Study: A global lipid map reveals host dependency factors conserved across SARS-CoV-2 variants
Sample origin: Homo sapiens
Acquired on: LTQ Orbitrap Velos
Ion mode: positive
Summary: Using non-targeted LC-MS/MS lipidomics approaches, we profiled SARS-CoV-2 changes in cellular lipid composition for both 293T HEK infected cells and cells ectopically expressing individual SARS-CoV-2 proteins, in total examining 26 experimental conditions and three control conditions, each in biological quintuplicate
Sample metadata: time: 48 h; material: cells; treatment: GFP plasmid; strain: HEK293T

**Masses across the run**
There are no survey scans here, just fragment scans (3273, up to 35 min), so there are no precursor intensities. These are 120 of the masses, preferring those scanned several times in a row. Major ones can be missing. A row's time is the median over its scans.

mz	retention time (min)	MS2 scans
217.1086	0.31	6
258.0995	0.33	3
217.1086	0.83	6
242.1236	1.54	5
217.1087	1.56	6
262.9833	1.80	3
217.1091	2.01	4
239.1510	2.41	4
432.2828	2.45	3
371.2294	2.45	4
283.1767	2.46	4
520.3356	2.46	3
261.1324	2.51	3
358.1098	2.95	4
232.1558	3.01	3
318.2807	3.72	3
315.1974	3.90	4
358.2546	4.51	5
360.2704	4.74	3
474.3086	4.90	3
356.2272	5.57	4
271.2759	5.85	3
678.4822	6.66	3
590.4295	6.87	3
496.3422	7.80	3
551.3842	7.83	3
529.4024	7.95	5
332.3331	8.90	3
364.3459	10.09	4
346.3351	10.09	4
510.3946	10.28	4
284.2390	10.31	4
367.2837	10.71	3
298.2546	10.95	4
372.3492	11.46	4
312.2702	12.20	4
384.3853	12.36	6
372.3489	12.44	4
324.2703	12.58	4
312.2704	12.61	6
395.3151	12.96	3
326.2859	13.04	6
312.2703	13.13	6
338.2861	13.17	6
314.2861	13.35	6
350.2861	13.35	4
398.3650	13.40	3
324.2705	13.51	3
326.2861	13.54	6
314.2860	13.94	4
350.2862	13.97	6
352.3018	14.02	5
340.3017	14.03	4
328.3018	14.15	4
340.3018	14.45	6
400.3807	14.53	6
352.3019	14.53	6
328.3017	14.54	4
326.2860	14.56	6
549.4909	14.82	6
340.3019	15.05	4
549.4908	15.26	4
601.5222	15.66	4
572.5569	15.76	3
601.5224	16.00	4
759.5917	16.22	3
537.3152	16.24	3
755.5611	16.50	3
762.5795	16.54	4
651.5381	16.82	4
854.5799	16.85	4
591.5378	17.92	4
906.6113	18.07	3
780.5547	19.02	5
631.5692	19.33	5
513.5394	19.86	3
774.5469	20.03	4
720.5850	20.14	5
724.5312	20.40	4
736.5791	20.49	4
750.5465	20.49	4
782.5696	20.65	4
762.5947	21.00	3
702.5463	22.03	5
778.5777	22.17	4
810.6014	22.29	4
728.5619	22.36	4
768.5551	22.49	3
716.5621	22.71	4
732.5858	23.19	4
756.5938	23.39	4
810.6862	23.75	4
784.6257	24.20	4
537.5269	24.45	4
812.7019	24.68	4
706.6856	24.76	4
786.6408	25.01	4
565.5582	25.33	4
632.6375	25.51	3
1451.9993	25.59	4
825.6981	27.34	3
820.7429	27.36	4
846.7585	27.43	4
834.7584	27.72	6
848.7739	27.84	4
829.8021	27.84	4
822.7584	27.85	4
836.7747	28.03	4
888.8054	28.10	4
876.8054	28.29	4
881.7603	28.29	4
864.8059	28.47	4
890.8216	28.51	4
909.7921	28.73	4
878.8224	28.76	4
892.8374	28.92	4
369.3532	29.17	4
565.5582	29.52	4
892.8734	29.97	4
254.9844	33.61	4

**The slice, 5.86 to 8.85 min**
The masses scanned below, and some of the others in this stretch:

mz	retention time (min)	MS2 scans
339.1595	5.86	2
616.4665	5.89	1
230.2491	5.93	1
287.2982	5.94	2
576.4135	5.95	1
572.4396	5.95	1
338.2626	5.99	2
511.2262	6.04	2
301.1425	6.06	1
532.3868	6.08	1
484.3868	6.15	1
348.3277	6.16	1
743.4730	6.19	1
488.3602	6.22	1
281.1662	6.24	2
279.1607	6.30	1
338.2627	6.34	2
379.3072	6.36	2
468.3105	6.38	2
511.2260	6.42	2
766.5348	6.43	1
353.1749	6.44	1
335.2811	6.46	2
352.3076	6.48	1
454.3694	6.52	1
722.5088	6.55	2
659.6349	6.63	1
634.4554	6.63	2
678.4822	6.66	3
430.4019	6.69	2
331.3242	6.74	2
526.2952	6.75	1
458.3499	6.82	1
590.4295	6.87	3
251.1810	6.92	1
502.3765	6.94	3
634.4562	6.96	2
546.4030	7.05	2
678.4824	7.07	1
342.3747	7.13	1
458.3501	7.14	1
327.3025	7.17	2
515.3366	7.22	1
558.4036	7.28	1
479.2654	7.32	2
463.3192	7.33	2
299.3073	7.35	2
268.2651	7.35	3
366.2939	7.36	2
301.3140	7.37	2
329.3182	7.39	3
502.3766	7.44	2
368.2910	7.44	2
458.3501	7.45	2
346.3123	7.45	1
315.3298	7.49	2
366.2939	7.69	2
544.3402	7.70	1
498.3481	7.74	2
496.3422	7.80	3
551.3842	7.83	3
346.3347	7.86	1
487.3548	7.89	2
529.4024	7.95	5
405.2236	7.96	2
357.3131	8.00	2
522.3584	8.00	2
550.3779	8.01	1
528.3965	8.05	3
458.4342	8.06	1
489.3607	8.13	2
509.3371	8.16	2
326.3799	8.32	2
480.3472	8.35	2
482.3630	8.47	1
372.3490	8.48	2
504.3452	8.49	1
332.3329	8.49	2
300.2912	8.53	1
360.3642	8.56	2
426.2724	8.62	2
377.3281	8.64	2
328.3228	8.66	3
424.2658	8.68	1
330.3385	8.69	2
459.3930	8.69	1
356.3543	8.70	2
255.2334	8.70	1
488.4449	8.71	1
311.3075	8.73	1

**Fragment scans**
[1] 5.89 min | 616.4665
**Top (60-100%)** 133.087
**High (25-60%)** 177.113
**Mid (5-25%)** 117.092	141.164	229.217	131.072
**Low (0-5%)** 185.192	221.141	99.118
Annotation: [M+NH4]+ of C30H62O11; a weak lead is CCCCCCCCCCOCCOCCOCCOCCOCCOCCOCCOCCOCCOCCO or something close to it.
Assigned peaks:
- m/z 229.217 C14H29O2+
- m/z 177.113 C8H17O4+
- m/z 141.164 C10H21+
- m/z 133.087 C6H13O3+
- m/z 131.072 C6H11O3+
- m/z 117.092 C6H13O2+
- m/z 99.118 C7H15+

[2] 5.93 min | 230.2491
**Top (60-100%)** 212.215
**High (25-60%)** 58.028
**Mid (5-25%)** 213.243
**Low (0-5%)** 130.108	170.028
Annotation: Ion formula C14H32NO+; adduct and structure open.

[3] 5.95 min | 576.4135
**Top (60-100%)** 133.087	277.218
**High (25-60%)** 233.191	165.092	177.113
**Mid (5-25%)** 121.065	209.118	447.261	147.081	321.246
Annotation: Tentatively Anapoe-X-114, CC(C)(C)CC(C)(C)c1ccc(OCCOCCOCCOCCOCCOCCOCCOCCO)cc1 (C30H54O9, [M+NH4]+).
Assigned peaks:
- m/z 447.261 C22H39O9+ (loss of C8H19N)
- m/z 277.218 C18H29O2+
- m/z 233.191 C16H25O+
- m/z 209.118 C12H17O3+
- m/z 177.113 C8H17O4+
- m/z 165.092 C10H13O2+
- m/z 147.081 C10H11O+
- m/z 133.087 C6H13O3+
- m/z 121.065 C8H9O+
Structure candidates for C30H54O9 [M+NH4]+, most likely first:
- 0.61 Anapoe-X-114, CC(C)(C)CC(C)(C)c1ccc(OCCOCCOCCOCCOCCOCCOCCOCCO)cc1
- 0.39 none of these

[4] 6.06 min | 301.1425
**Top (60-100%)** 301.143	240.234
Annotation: Best ion formula, uncertain: C16H22NaO4+.

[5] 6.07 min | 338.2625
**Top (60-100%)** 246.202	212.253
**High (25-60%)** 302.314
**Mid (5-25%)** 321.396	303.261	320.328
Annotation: Best ion formula, uncertain: C21H37ClN+. A better scan would help confirm this. Much of the strong signal is not assigned to this ion.

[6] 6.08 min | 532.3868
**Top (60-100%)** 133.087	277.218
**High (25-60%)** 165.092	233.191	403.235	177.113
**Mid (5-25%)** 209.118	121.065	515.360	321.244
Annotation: Likely CC(C)(C)CC(C)(C)c1ccc(OCCOCCOCCOCCOCCOCCOCCO)cc1 (C28H50O8, [M+NH4]+).
Assigned peaks:
- m/z 515.360 C28H51O8+ (loss of NH3)
- m/z 403.235 C20H35O8+ (*c1ccc(OCCOCCOCCOCCOCCOCCOCCO)cc1)
- m/z 277.218 C18H29O2+ (*CCOCCOc1ccc(C(C)(C)CC(C)(C)C)cc1)
- m/z 233.191 C16H25O+ (*CCOc1ccc(C(C)(C)CC(C)(C)C)cc1)
- m/z 209.118 C12H17O3+
- m/z 165.092 C10H13O2+
- m/z 121.065 C8H9O+
Structure candidates for C28H50O8 [M+NH4]+, most likely first:
- 0.74 CC(C)(C)CC(C)(C)c1ccc(OCCOCCOCCOCCOCCOCCOCCO)cc1
- 0.26 none of these

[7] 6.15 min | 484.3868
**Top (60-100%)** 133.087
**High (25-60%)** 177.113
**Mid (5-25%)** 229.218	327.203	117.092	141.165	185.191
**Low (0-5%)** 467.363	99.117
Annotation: [M+NH4]+ of C24H50O8; a weak lead is CCCCCCCCCCOCCOCCOCCOCCOCCOCCOCCO or something close to it.
Assigned peaks:
- m/z 327.203 C14H31O8+ (loss of C10H23N)
- m/z 229.218 C14H29O2+
- m/z 185.191 C12H25O+
- m/z 177.113 C8H17O4+
- m/z 141.165 C10H21+
- m/z 133.087 C6H13O3+
- m/z 117.092 C6H13O2+
- m/z 99.117 C7H15+

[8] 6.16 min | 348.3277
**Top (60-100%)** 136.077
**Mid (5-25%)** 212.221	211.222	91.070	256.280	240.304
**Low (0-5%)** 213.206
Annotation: Best ion formula, uncertain: C23H42NO+.
Assigned peaks:
- m/z 136.077 C8H10NO+

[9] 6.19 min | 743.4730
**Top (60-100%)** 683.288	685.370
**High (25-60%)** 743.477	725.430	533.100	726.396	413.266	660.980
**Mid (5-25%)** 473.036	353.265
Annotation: Best ion formula, uncertain: C38H67N2O12+. This ion alone may not settle the call. Much of the strong signal is not assigned to this ion.

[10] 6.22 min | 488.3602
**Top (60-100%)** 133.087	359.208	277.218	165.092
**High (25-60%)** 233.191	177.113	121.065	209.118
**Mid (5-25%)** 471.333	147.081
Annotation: Likely CC(C)(C)CC(C)(C)c1ccc(OCCOCCOCCOCCOCCOCCO)cc1 (C26H46O7, [M+NH4]+).
Assigned peaks:
- m/z 471.333 C26H47O7+ (loss of NH3)
- m/z 359.208 C18H31O7+ (*c1ccc(OCCOCCOCCOCCOCCOCCO)cc1)
- m/z 233.191 C16H25O+ (*CCOc1ccc(C(C)(C)CC(C)(C)C)cc1)
- m/z 209.118 C12H17O3+
- m/z 165.092 C10H13O2+
- m/z 147.081 C10H11O+
- m/z 121.065 C8H9O+
Structure candidates for C26H46O7 [M+NH4]+, most likely first:
- 0.73 CC(C)(C)CC(C)(C)c1ccc(OCCOCCOCCOCCOCCOCCO)cc1
- 0.27 none of these

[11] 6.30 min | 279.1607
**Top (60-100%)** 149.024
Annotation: C16H23O4+; most likely C16H22O4 as [M+H]+. No structure assigned.
Assigned peaks:
- m/z 149.024 C8H5O3+ (loss of C8H18O)
Structure candidates for C16H22O4 [M+H]+, most likely first:
- 0.30 Dibutyl phthalate, CCCCOC(=O)c1ccccc1C(=O)OCCCC
- 0.07 Diisobutyl phthalate, CC(C)COC(=O)c1ccccc1C(=O)OCC(C)C
- 0.06 Octyl hydrogen phthalate, CCCCCCCCOC(=O)c1ccccc1C(=O)O
- 0.57 none of these

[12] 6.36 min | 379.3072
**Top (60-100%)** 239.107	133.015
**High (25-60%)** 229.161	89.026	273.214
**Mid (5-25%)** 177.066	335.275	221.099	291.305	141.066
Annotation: Ion formula C20H43O6+; adduct and structure open. A better scan would help confirm this. Much of the strong signal is not assigned to this ion.

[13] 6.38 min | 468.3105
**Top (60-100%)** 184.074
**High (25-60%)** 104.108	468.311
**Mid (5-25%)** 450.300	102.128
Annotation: [M+H]+ of LPC 14:0, C22H46NO7P (rule-based lipid annotation). The spectrum gives chain length, not branching or attachment site.
Assigned peaks:
- m/z 468.311 C22H47NO7P+ (precursor)
- m/z 450.300 C22H45NO6P+ (loss of H2O)
- m/z 184.074 C5H15NO4P+
- m/z 104.108 C5H14NO+
- m/z 102.128 C6H16N+

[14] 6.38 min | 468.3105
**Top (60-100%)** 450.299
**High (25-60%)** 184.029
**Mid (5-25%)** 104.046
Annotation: Ion formula C22H47NO7P+; adduct and structure open. A better scan would help confirm this.

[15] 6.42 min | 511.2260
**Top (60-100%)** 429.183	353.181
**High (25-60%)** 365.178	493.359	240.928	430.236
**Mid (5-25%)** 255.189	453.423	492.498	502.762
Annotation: Candidate ion formulas, none certain: C21H40N2O8PS+, score 0.21.

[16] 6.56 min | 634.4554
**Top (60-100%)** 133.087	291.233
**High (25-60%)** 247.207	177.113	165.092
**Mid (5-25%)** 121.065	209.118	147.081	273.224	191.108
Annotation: Nonoxynol-9, CCCCCCCCCc1ccc(OCCOCCOCCOCCOCCOCCOCCOCCOCCO)cc1 or a close isomer (C33H60O10, [M+NH4]+).
Assigned peaks:
- m/z 291.233 C19H31O2+
- m/z 247.207 C17H27O+
- m/z 209.118 C12H17O3+
- m/z 191.108 C12H15O2+
- m/z 177.113 C8H17O4+
- m/z 165.092 C10H13O2+
- m/z 147.081 C10H11O+
- m/z 133.087 C6H13O3+
- m/z 121.065 C8H9O+
Structure candidates for C33H60O10 [M+NH4]+, most likely first:
- 0.38 Nonoxynol-9, CCCCCCCCCc1ccc(OCCOCCOCCOCCOCCOCCOCCOCCOCCO)cc1
- 0.06 CCC(C)CC(C)(CC)c1ccc(OCCOCCOCCOCCOCCOCCOCCOCCOCCO)cc1
- 0.05 CCC(C)CCC(CC)c1ccc(OCCOCCOCCOCCOCCOCCOCCOCCOCCO)cc1
- 0.04 CCCCCCC(C)(C)c1ccc(OCCOCCOCCOCCOCCOCCOCCOCCOCCO)cc1
- 0.47 none of these

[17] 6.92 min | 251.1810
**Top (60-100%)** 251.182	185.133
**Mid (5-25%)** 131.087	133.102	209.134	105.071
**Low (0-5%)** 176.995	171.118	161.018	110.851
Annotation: Ion formula C19H23+; adduct and structure open.
Assigned peaks:
- m/z 251.182 C19H23+ (precursor)
- m/z 209.134 C16H17+ (loss of C3H6)
- m/z 185.133 C14H17+ (loss of C5H6)
- m/z 171.118 C13H15+ (loss of C6H8)
- m/z 133.102 C10H13+ (loss of C9H10)
- m/z 131.087 C10H11+ (loss of C9H12)
- m/z 105.071 C8H9+ (loss of C11H14)

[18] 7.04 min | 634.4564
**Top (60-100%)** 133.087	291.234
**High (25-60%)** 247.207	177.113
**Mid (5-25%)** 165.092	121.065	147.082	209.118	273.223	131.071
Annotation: Nonoxynol-9, CCCCCCCCCc1ccc(OCCOCCOCCOCCOCCOCCOCCOCCOCCO)cc1 or a close isomer (C33H60O10, [M+NH4]+).
Assigned peaks:
- m/z 291.234 C19H31O2+
- m/z 273.223 C19H29O+
- m/z 247.207 C17H27O+
- m/z 209.118 C12H17O3+
- m/z 177.113 C8H17O4+
- m/z 165.092 C10H13O2+
- m/z 147.082 C10H11O+
- m/z 133.087 C6H13O3+
- m/z 131.071 C6H11O3+
- m/z 121.065 C8H9O+
Structure candidates for C33H60O10 [M+NH4]+, most likely first:
- 0.38 Nonoxynol-9, CCCCCCCCCc1ccc(OCCOCCOCCOCCOCCOCCOCCOCCOCCO)cc1
- 0.06 CCC(C)CC(C)(CC)c1ccc(OCCOCCOCCOCCOCCOCCOCCOCCOCCO)cc1
- 0.05 CCC(C)CCC(CC)c1ccc(OCCOCCOCCOCCOCCOCCOCCOCCOCCO)cc1
- 0.04 CCCCCCC(C)(C)c1ccc(OCCOCCOCCOCCOCCOCCOCCOCCOCCO)cc1
- 0.47 none of these

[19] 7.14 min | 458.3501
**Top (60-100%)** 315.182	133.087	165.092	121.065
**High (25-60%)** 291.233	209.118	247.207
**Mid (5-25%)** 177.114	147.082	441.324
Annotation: C25H48NO6+; most likely C25H44O6 as [M+NH4]+. No structure assigned. Likely class: Benzene and substituted derivatives.
Assigned peaks:
- m/z 441.324 C25H45O6+ (loss of NH3)
- m/z 315.182 C16H27O6+ (loss of C9H21N)
- m/z 247.207 C17H27O+
- m/z 209.118 C12H17O3+
- m/z 165.092 C10H13O2+
- m/z 147.082 C10H11O+
- m/z 121.065 C8H9O+
Structure candidates for C25H44O6 [M+NH4]+, most likely first:
- 0.43 CCCCCCC(C)(C)c1ccc(OCCOCCOCCOCCOCCO)cc1
- 0.11 CCCCCCCCCc1ccc(OCCOCCOCCOCCOCCO)cc1
- 0.04 CCCCCC(C)(CC)c1ccc(OCCOCCOCCOCCOCCO)cc1
- 0.04 CCC(C)CCC(CC)c1ccc(OCCOCCOCCOCCOCCO)cc1
- 0.38 none of these

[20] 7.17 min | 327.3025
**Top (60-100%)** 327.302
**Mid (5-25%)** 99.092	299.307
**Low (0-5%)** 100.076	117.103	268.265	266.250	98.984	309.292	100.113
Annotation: C19H39N2O2+; most likely C19H38N2O2 as [M+H]+. No structure assigned.
Assigned peaks:
- m/z 327.302 C19H39N2O2+ (precursor)
- m/z 309.292 C19H37N2O+ (loss of H2O)
- m/z 299.307 C18H39N2O+ (loss of CO)
- m/z 268.265 C17H34NO+ (loss of C2H5NO)
- m/z 266.250 C17H32NO+ (loss of C2H7NO)
- m/z 117.103 C5H13N2O+
- m/z 100.113 C6H14N+
- m/z 100.076 C5H10NO+
- m/z 99.092 C5H11N2+
Structure candidates for C19H38N2O2 [M+H]+, most likely first:
- 0.07 CCCCCCCCCCCCCC(=O)NCCCCNC=O (in silico)
- 0.03 CCCCCCCCCCCCCC(=O)NCCCNC(C)=O (in silico)
- 0.03 CCCCCCCCCCCCCC(=O)NCCCN(C)C=O (in silico)
- 0.87 none of these

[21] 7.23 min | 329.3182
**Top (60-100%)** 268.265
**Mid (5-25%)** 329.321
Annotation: Ion formula C19H41N2O2+; adduct and structure open.
Assigned peaks:
- m/z 329.321 C19H41N2O2+ (precursor)
- m/z 268.265 C17H34NO+ (loss of C2H7NO)
Structure candidates for C19H40N2O2 [M+H]+, most likely first:
- 0.37 N,N-dimethyl-3-(tetradecanoylamino)propan-1-amine oxide, CCCCCCCCCCCCCC(=O)NCCC[N+](C)(C)[O-]
- 0.63 none of these

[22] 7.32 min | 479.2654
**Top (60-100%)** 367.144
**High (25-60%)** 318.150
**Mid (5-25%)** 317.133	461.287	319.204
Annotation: Unassigned.

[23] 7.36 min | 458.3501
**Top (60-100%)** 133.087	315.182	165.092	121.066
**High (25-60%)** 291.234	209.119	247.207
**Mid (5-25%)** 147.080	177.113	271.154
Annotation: C25H48NO6+; most likely C25H44O6 as [M+NH4]+. No structure assigned.
Assigned peaks:
- m/z 315.182 C16H27O6+ (loss of C9H21N)
- m/z 247.207 C17H27O+
- m/z 209.119 C12H17O3+
- m/z 165.092 C10H13O2+
- m/z 147.080 C10H11O+
- m/z 121.066 C8H9O+
Structure candidates for C25H44O6 [M+NH4]+, most likely first:
- 0.43 CCCCCCC(C)(C)c1ccc(OCCOCCOCCOCCOCCO)cc1
- 0.11 CCCCCCCCCc1ccc(OCCOCCOCCOCCOCCO)cc1
- 0.04 CCCCCC(C)(CC)c1ccc(OCCOCCOCCOCCOCCO)cc1
- 0.04 CCC(C)CCC(CC)c1ccc(OCCOCCOCCOCCOCCO)cc1
- 0.38 none of these

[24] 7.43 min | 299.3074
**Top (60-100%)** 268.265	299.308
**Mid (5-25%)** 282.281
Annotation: C18H39N2O+; most likely C18H38N2O as [M+H]+. No structure assigned.
Assigned peaks:
- m/z 299.308 C18H39N2O+ (precursor)
- m/z 282.281 C18H36NO+ (loss of NH3)
- m/z 268.265 C17H34NO+ (loss of CH5N)
Structure candidates for C18H38N2O [M+H]+, most likely first:
- 0.42 N-[3-(methylamino)propyl]tetradecanamide, CCCCCCCCCCCCCC(=O)NCCCNC
- 0.58 none of these

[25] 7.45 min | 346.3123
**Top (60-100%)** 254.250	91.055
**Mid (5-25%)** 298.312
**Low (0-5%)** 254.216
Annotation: C23H40NO+; most likely C23H40NO as [M]+. No structure assigned.
Assigned peaks:
- m/z 254.250 C16H32NO+ (loss of C7H8)
- m/z 91.055 C7H7+
Structure candidates for C23H40NO [M]+, most likely first:
- 0.06 CC(=O)CCCCCCCCCCCC[N+](C)(C)Cc1ccccc1
- 0.04 CCCCCCCCCCCC(=O)CC[N+](C)(C)Cc1ccccc1 (in silico)
- 0.03 CCCCCCCCC(=O)CCCCC[N+](C)(C)Cc1ccccc1 (in silico)
- 0.87 none of these

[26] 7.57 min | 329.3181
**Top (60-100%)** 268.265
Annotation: Ion formula C19H41N2O2+; adduct and structure open.
Assigned peaks:
- m/z 268.265 C17H34NO+ (loss of C2H7NO)
Structure candidates for C19H40N2O2 [M+H]+, most likely first:
- 0.37 N,N-dimethyl-3-(tetradecanoylamino)propan-1-amine oxide, CCCCCCCCCCCCCC(=O)NCCC[N+](C)(C)[O-]
- 0.63 none of these

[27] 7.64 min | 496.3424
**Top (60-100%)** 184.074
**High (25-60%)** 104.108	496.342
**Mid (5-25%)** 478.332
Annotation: LPC 16:0, C24H50NO7P, [M+H]+; lysophosphatidylcholine by its class-specific fragments. The spectrum gives chain length, not branching or attachment site.
Assigned peaks:
- m/z 496.342 C24H51NO7P+ (precursor)
- m/z 478.332 C24H49NO6P+ (loss of H2O)
- m/z 184.074 C5H15NO4P+
- m/z 104.108 C5H14NO+

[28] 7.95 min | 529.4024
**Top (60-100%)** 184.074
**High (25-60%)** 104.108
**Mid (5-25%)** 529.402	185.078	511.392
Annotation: Formula only (level 4): ion C32H53N2O4+; adduct uncertain.
Assigned peaks:
- m/z 529.402 C32H53N2O4+ (precursor)
- m/z 511.392 C32H51N2O3+ (loss of H2O)
- m/z 104.108 C5H14NO+

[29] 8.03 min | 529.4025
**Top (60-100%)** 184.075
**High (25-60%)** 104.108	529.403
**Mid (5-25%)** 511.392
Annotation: Precursor ion composition C32H53N2O4+; no structure assigned.
Assigned peaks:
- m/z 529.403 C32H53N2O4+ (precursor)
- m/z 511.392 C32H51N2O3+ (loss of H2O)
- m/z 104.108 C5H14NO+

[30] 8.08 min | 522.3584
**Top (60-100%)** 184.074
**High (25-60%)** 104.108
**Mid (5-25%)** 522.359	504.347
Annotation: Lipid: LPC 18:1 (C26H52NO7P, [M+H]+). The chain is known only by its carbons and double bonds.
Assigned peaks:
- m/z 522.359 C26H53NO7P+ (precursor)
- m/z 504.347 C26H51NO6P+ (loss of H2O)
- m/z 184.074 C5H15NO4P+
- m/z 104.108 C5H14NO+

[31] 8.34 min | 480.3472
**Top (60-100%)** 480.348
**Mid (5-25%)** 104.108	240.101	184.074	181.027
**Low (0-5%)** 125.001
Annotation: Ion formula C24H51NO6P+; adduct and structure open. Likely class: Glycerophospholipids.
Assigned peaks:
- m/z 480.348 C24H51NO6P+ (precursor)
- m/z 240.101 C8H19NO5P+
- m/z 184.074 C5H15NO4P+
- m/z 181.027 C5H10O5P+
- m/z 125.001 C2H6O4P+
- m/z 104.108 C5H14NO+

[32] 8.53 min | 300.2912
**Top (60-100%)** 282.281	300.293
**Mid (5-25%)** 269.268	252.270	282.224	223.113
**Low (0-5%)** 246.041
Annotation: C18H38NO2+; most likely C18H37NO2 as [M+H]+. No structure assigned.
Assigned peaks:
- m/z 300.293 C18H38NO2+ (precursor)
- m/z 282.281 C18H36NO+ (loss of H2O)
- m/z 252.270 C17H34N+ (loss of CH4O2)

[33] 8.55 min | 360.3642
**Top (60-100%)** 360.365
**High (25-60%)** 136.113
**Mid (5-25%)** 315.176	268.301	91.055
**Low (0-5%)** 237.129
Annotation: C25H46N+; most likely C25H46N as [M]+. No structure assigned.
Assigned peaks:
- m/z 360.365 C25H46N+ (precursor)
- m/z 268.301 C18H38N+ (loss of C7H8)
- m/z 136.113 C9H14N+
- m/z 91.055 C7H7+

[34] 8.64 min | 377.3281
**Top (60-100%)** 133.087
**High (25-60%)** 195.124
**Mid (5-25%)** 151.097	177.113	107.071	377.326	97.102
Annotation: C21H45O5+; most likely C21H44O5 as [M+H]+. No structure assigned.
Assigned peaks:
- m/z 377.326 C21H45O5+ (precursor)
- m/z 195.124 C8H19O5+ (loss of C13H26)
- m/z 151.097 C6H15O4+
- m/z 107.071 C4H11O3+
- m/z 97.102 C7H13+

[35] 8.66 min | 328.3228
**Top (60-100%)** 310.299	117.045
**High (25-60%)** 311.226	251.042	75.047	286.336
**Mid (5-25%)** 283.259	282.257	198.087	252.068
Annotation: Best ion formula, uncertain: C20H42NO2+. Much of the strong signal is not assigned to this ion.

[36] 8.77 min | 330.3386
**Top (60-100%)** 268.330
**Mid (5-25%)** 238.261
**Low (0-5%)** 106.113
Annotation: Best ion formula, uncertain: C20H44NO2+. Much of the strong signal is not assigned to this ion.

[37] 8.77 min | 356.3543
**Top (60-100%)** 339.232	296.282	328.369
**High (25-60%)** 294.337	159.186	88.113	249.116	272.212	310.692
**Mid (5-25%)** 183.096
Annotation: Best ion formula, uncertain: C22H46NO2+. Much of the strong signal is not assigned to this ion.

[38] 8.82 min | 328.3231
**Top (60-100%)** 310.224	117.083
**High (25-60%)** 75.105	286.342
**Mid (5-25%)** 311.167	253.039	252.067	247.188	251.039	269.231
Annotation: Best ion formula, uncertain: C20H42NO2+. Much of the strong signal is not assigned to this ion.

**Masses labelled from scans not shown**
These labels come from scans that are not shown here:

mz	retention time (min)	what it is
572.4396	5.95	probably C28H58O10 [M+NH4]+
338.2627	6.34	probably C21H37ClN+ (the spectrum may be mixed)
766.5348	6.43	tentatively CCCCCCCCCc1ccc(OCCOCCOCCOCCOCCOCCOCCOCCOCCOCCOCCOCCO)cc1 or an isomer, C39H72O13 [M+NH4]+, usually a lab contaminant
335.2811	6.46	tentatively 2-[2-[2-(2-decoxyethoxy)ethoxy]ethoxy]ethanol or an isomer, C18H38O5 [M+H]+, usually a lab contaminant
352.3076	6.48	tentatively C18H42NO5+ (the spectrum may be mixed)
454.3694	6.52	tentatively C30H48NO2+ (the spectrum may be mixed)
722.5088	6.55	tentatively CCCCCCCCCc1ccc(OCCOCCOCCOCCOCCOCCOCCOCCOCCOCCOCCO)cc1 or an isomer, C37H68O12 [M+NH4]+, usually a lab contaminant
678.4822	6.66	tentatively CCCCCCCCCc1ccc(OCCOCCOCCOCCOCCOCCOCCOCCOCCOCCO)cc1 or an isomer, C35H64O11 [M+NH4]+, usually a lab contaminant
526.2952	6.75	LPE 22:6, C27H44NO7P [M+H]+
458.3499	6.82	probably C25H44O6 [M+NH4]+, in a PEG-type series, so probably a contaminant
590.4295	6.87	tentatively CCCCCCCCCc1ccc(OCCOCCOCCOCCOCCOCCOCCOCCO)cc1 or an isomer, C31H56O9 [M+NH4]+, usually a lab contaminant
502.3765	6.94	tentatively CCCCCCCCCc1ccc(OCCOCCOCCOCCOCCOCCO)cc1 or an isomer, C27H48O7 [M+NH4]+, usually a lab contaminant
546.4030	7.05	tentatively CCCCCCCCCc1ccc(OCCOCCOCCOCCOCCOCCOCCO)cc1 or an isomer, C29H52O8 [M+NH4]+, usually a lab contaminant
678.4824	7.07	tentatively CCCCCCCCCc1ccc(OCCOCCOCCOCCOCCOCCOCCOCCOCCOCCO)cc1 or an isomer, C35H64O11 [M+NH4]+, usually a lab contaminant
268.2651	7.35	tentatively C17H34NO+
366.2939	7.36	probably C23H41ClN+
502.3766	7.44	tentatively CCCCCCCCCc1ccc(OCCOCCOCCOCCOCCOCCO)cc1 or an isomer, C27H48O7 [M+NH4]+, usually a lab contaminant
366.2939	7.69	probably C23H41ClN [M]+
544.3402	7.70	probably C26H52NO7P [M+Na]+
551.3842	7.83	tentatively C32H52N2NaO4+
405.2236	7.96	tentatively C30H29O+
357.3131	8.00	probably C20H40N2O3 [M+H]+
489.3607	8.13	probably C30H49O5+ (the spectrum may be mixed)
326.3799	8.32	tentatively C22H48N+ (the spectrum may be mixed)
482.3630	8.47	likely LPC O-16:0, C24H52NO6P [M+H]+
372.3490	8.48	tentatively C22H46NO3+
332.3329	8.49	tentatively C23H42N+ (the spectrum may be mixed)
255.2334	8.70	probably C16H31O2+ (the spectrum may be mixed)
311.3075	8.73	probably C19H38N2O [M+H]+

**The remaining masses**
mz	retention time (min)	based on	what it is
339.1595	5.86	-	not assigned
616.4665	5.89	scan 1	tentatively CCCCCCCCCCOCCOCCOCCOCCOCCOCCOCCOCCOCCOCCO or an isomer, C30H62O11 [M+NH4]+, usually a lab contaminant
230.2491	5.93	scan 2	C14H32NO+
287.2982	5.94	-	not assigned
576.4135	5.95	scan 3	tentatively Anapoe-X-114, C30H54O9 [M+NH4]+, usually a lab contaminant
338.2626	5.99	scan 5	tentatively C21H37ClN+ (the spectrum may be mixed)
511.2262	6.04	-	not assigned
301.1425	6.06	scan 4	tentatively C16H22NaO4+
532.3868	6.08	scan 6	likely CC(C)(C)CC(C)(C)c1ccc(OCCOCCOCCOCCOCCOCCOCCO)cc1, C28H50O8 [M+NH4]+, usually a lab contaminant
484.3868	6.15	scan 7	tentatively CCCCCCCCCCOCCOCCOCCOCCOCCOCCOCCO or an isomer, C24H50O8 [M+NH4]+, usually a lab contaminant
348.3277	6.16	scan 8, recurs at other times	tentatively C23H42NO+ (perhaps background, or a peak's tail)
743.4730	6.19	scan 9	tentatively C38H67N2O12+ (the spectrum may be mixed)
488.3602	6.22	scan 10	likely CC(C)(C)CC(C)(C)c1ccc(OCCOCCOCCOCCOCCOCCO)cc1, C26H46O7 [M+NH4]+, usually a lab contaminant
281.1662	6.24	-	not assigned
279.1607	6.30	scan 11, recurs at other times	probably C16H22O4 [M+H]+ (perhaps background, or a peak's tail)
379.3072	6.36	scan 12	probably C20H43O6+ (the spectrum may be mixed)
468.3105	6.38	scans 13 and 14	LPC 14:0, C22H46NO7P [M+H]+
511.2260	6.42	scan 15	not assigned
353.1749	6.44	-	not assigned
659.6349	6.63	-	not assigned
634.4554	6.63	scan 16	Nonoxynol-9 or an isomer, C33H60O10 [M+NH4]+, usually a lab contaminant
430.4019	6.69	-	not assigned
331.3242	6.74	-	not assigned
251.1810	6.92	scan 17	C19H23+
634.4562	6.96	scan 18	Nonoxynol-9 or an isomer, C33H60O10 [M+NH4]+, usually a lab contaminant
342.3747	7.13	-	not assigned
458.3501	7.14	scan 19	probably C25H44O6 [M+NH4]+, in a PEG-type series, so probably a contaminant
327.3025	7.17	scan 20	probably C19H38N2O2 [M+H]+
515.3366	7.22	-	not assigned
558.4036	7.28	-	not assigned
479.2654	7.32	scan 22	not assigned
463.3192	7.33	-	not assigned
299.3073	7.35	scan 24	probably C18H38N2O [M+H]+
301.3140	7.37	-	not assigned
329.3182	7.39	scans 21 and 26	C19H41N2O2+
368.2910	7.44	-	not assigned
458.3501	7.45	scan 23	probably C25H44O6 [M+NH4]+, in a PEG-type series, so probably a contaminant
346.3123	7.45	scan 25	probably C23H40NO [M]+
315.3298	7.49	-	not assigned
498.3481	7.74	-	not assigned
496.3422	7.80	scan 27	LPC 16:0, C24H50NO7P [M+H]+
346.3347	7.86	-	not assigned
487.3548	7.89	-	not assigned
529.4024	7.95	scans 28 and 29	C32H53N2O4+
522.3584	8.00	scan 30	LPC 18:1, C26H52NO7P [M+H]+
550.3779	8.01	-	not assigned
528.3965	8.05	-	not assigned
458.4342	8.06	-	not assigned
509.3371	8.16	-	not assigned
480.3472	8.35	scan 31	C24H51NO6P+
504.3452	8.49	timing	probably [M+Na]+ of the molecule that gives 482.3630 (likely LPC O-16:0)
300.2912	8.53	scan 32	probably C18H37NO2 [M+H]+
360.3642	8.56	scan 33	probably C25H46N [M]+
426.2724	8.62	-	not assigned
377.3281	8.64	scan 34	probably C21H44O5 [M+H]+
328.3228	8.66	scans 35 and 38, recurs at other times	tentatively C20H42NO2+ (the spectrum may be mixed) (perhaps background, or a peak's tail)
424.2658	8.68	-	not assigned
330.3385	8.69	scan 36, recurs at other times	tentatively C20H44NO2+ (the spectrum may be mixed) (perhaps background, or a peak's tail)
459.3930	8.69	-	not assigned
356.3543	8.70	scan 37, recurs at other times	tentatively C22H46NO2+ (the spectrum may be mixed) (perhaps background, or a peak's tail)
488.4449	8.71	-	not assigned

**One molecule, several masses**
- At 8.47 min, 2 masses probably come from one molecule, likely LPC O-16:0 (C24H52NO6P): 482.3630 [M+H]+ and 504.3452 [M+Na]+.